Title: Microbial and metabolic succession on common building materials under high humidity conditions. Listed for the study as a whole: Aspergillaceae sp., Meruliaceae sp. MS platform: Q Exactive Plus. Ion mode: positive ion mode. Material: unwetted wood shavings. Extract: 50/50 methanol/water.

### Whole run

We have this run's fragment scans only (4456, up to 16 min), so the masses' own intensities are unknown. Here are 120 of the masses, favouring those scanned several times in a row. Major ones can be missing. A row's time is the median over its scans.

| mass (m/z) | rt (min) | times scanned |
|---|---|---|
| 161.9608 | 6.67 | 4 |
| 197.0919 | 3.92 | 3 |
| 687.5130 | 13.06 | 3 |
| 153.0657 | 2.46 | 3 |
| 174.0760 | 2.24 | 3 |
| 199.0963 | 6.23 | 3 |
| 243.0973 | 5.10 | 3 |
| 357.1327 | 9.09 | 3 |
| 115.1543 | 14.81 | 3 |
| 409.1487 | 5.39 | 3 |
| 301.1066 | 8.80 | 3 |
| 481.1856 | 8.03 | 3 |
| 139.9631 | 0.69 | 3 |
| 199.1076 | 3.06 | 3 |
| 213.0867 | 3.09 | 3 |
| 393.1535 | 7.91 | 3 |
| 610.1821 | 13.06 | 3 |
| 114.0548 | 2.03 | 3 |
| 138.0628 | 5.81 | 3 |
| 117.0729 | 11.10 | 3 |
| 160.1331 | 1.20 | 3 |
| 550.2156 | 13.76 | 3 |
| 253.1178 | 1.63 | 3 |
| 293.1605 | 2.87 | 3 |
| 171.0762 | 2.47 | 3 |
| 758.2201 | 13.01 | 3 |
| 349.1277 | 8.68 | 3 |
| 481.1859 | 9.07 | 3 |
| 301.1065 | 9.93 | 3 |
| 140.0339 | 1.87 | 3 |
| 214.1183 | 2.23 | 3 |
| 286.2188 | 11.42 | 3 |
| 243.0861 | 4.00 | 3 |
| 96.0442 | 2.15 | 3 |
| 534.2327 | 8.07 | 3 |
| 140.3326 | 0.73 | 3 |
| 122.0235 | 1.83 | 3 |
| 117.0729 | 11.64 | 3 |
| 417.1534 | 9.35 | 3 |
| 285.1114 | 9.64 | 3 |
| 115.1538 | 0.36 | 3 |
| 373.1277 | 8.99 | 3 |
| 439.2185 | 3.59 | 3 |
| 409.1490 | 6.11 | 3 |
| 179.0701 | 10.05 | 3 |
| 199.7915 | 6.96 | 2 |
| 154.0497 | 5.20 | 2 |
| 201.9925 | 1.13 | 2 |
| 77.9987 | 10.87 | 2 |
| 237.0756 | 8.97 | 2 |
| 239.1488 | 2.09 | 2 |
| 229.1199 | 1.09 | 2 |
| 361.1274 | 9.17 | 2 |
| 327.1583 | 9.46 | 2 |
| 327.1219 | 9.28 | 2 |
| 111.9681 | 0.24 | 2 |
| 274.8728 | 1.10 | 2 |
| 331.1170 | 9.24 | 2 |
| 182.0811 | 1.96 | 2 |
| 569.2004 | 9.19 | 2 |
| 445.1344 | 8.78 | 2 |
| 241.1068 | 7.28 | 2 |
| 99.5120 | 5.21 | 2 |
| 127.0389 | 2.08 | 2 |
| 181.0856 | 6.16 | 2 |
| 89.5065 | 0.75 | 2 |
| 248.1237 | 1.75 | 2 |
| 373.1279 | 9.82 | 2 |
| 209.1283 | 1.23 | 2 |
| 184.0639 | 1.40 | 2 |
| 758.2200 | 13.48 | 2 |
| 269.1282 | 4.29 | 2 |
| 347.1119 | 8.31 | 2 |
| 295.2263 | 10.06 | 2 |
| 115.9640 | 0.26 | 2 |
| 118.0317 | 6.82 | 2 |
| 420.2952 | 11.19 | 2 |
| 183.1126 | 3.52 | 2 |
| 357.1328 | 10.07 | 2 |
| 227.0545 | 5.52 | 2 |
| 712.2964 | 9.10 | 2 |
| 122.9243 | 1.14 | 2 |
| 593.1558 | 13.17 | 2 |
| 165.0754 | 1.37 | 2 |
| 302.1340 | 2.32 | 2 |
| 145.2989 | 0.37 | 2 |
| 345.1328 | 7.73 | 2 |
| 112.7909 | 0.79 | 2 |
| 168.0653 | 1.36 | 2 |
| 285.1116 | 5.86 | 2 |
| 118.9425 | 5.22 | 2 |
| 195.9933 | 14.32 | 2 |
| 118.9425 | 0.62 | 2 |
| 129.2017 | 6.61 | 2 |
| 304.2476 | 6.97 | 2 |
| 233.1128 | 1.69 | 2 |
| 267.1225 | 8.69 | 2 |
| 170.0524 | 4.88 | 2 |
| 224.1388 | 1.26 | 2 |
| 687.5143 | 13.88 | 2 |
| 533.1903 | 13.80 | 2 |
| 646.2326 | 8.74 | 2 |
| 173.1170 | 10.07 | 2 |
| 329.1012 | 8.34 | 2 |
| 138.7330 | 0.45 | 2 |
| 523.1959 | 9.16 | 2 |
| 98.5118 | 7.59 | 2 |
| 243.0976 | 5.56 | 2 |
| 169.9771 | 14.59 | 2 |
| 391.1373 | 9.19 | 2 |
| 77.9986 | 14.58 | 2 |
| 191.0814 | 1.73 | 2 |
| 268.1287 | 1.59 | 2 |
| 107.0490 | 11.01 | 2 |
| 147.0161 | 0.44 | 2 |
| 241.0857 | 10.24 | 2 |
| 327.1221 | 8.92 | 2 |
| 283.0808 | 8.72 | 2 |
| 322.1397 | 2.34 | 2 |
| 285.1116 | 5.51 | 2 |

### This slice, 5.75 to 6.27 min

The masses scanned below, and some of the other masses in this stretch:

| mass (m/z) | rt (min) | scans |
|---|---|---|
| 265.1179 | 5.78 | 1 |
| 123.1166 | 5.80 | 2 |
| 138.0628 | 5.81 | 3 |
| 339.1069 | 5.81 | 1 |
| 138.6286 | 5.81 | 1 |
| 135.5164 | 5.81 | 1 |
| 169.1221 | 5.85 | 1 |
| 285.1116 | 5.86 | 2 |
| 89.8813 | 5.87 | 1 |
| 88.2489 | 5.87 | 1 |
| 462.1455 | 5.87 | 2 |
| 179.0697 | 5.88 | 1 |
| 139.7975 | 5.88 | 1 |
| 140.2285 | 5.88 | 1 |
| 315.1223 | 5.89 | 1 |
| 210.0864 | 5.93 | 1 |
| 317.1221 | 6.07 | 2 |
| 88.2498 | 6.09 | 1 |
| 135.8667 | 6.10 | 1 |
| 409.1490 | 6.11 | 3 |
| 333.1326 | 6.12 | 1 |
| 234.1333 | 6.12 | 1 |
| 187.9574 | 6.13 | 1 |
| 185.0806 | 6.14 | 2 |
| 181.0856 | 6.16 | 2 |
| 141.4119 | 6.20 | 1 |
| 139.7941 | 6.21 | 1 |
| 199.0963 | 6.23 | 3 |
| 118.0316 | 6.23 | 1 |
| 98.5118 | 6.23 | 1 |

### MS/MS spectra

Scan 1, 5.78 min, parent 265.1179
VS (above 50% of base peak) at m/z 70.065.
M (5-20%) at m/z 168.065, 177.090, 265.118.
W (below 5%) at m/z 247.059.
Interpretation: Ion C13H17N2O4+, likely [M+H]+ of C13H16N2O4; structure open.
Peak formulas, by exact mass: 70.065 = C4H8N+ | 168.065 = C8H10NO3+ | 177.090 = C11H13O2+ | 265.118 = C13H17N2O4+ precursor

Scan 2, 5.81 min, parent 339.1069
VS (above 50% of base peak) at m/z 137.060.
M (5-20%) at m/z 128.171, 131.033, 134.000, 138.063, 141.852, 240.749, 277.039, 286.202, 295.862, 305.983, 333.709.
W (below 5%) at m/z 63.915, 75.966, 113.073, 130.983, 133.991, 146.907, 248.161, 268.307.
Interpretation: Ion formula probably C14H20NaO8+. Another ion of the same compound would help confirm this.
Peak formulas, by exact mass: 131.033 = C5H7O4+ | 137.060 = C8H9O2+

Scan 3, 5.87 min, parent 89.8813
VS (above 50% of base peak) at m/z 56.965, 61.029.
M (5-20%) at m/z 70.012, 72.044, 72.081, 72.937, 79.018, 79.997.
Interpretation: Unknown.

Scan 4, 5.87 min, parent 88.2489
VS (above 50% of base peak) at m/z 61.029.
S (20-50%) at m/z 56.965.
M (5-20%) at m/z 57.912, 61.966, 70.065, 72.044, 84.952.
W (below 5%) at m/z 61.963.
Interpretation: No confident match or formula.

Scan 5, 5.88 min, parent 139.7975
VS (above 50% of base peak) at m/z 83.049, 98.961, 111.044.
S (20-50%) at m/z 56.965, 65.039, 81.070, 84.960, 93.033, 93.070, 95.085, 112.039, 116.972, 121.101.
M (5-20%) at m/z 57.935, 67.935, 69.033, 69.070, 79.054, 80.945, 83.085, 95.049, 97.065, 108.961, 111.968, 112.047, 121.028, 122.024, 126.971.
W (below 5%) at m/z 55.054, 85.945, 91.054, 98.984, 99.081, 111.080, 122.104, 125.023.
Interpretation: Unknown.

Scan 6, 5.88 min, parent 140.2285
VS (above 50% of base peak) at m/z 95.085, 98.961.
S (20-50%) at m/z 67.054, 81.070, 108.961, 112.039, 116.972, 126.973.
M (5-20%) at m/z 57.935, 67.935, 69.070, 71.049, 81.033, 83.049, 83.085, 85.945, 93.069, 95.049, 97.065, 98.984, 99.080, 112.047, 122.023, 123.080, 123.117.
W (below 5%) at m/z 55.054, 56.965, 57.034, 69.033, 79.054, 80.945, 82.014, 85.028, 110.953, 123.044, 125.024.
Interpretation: Unassigned.

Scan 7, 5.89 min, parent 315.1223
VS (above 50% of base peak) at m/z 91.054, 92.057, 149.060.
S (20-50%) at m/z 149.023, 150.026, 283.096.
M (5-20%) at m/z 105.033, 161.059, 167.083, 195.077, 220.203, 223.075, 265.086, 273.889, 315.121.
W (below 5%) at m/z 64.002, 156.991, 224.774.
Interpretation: Ion C18H19O5+, likely [M+H]+ of C18H18O5; structure open.
Peak formulas, by exact mass: 91.054 = C7H7+ | 105.033 = C7H5O+ | 149.023 = C8H5O3+ | 149.060 = C9H9O2+ | 161.059 = C10H9O2+ | 223.075 = C15H11O2+ | 265.086 = C17H13O3+ | 283.096 = C17H15O4+ | 315.121 = C18H19O5+ precursor

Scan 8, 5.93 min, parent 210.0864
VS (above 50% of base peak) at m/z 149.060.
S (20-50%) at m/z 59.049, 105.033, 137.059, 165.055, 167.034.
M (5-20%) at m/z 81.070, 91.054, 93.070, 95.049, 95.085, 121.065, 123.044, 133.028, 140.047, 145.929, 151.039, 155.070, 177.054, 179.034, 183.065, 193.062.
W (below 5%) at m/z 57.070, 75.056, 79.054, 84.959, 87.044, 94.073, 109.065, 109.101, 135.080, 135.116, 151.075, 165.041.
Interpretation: Ion formula probably C9H12N3O3+.

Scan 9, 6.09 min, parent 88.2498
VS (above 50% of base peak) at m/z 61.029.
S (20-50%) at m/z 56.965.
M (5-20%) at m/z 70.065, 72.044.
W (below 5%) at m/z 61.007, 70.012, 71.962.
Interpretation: Unassigned.

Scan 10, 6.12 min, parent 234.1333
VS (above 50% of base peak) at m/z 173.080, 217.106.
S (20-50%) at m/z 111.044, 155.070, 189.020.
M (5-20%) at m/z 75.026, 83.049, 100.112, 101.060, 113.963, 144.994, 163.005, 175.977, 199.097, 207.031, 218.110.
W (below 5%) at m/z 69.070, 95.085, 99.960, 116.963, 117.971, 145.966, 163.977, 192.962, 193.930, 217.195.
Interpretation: [M+NH4]+ of C10H16O5; best candidate, uncertain: Lactone G (AA-DEG), O=C1CCCCC(=O)OCCOCCO1.
Candidates for C10H16O5 [M+NH4]+, with the chance of each: 0.53 Lactone G (AA-DEG), O=C1CCCCC(=O)OCCOCCO1 | 0.47 none of these
Peak formulas, by exact mass: 83.049 = C5H7O+ | 101.060 = C5H9O2+ | 111.044 = C6H7O2+ | 155.070 = C8H11O3+ | 173.080 = C8H13O4+ | 199.097 = C10H15O4+ | 217.106 = C10H17O5+

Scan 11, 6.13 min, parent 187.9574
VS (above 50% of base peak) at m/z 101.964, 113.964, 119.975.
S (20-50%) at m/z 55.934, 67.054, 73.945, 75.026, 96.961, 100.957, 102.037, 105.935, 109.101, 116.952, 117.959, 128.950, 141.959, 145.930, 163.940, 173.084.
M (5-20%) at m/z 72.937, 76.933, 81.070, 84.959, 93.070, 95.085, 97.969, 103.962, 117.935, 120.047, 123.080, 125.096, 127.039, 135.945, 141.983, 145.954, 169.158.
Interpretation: Likely inorganic or metal-containing ion.

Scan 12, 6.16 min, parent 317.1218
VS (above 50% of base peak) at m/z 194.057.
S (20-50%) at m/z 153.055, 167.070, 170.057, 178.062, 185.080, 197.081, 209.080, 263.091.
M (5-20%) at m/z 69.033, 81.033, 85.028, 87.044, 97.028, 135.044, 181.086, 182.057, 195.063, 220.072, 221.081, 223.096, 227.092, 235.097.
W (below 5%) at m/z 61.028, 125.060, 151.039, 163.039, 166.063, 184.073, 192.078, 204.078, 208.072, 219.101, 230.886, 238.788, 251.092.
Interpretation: Ion C14H21O8+, likely [M+H]+ of C14H20O8; structure open.
Peak formulas, by exact mass: 69.033 = C4H5O+ | 81.033 = C5H5O+ | 85.028 = C4H5O2+ | 87.044 = C4H7O2+ | 97.028 = C5H5O2+ | 135.044 = C8H7O2+ | 153.055 = C8H9O3+ | 167.070 = C9H11O3+ | 170.057 = C8H10O4+• | 178.062 = C10H10O3+• | 181.086 = C10H13O3+ | 182.057 = C9H10O4+• | 185.080 = C9H13O4+ | 194.057 = C10H10O4+• | 197.081 = C10H13O4+ | 209.080 = C11H13O4+ | 221.081 = C12H13O4+ | 223.096 = C12H15O4+ | 227.092 = C11H15O5+ | 235.097 = C13H15O4+ | 251.092 = C13H15O5+ | 263.091 = C14H15O5+

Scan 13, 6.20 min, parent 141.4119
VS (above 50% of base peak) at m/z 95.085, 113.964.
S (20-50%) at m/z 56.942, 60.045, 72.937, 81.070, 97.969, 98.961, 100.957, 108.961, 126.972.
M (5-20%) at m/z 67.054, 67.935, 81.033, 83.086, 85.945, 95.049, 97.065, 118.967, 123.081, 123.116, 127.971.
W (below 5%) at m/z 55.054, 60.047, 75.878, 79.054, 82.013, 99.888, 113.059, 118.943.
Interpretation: Unassigned.

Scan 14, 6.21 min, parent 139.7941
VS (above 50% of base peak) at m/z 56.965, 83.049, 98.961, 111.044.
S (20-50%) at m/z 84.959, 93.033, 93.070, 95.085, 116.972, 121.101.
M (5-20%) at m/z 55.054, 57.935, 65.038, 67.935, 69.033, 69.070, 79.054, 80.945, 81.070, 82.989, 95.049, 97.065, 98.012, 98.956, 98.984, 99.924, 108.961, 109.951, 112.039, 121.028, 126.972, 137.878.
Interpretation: No confident match or formula.

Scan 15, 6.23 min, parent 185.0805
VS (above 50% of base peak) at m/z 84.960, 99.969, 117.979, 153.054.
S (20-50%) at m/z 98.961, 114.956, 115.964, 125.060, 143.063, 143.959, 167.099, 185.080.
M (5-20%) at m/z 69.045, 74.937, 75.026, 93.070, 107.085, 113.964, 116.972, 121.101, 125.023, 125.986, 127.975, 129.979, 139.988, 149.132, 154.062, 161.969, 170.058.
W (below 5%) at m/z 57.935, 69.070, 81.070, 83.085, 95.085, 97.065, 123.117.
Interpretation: Ion C9H13O4+, likely [M+H]+ of C9H12O4; structure open. Some main peaks are unassigned, so the spectrum may be mixed.

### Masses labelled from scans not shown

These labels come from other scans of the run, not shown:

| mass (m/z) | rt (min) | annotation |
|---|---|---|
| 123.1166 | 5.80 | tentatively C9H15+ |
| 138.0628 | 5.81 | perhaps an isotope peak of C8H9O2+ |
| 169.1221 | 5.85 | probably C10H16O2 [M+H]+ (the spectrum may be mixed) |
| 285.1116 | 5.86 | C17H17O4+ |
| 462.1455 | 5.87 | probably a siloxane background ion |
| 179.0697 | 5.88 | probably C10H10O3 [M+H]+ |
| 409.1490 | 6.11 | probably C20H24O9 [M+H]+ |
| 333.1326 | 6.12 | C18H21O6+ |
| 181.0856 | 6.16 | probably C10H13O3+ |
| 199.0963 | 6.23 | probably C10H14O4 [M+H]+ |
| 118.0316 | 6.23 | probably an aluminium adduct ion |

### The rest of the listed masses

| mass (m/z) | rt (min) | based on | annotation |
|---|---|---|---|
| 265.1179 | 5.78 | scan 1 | probably C13H16N2O4 [M+H]+ |
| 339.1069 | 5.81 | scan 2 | tentatively C14H20NaO8+ |
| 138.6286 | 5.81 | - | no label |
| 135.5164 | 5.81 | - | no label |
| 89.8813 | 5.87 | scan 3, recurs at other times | no label (perhaps background, or a peak's tail) |
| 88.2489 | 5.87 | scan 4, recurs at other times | no label (perhaps background, or a peak's tail) |
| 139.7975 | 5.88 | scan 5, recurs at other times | no label (perhaps background, or a peak's tail) |
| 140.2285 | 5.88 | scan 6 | no label |
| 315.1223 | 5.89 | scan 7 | probably C18H18O5 [M+H]+ |
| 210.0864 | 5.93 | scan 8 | tentatively C9H12N3O3+ |
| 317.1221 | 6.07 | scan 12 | probably C14H20O8 [M+H]+ |
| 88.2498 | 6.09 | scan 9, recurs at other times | no label (perhaps background, or a peak's tail) |
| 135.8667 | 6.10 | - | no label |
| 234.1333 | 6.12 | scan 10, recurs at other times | tentatively Lactone G (AA-DEG), C10H16O5 [M+NH4]+, usually a lab contaminant (perhaps background, or a peak's tail) |
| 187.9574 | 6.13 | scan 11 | probably an inorganic or metal-containing ion |
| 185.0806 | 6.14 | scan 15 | probably C9H12O4 [M+H]+ (the spectrum may be mixed) |
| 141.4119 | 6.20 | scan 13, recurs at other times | no label (perhaps background, or a peak's tail) |
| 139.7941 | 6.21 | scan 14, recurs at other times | no label (perhaps background, or a peak's tail) |
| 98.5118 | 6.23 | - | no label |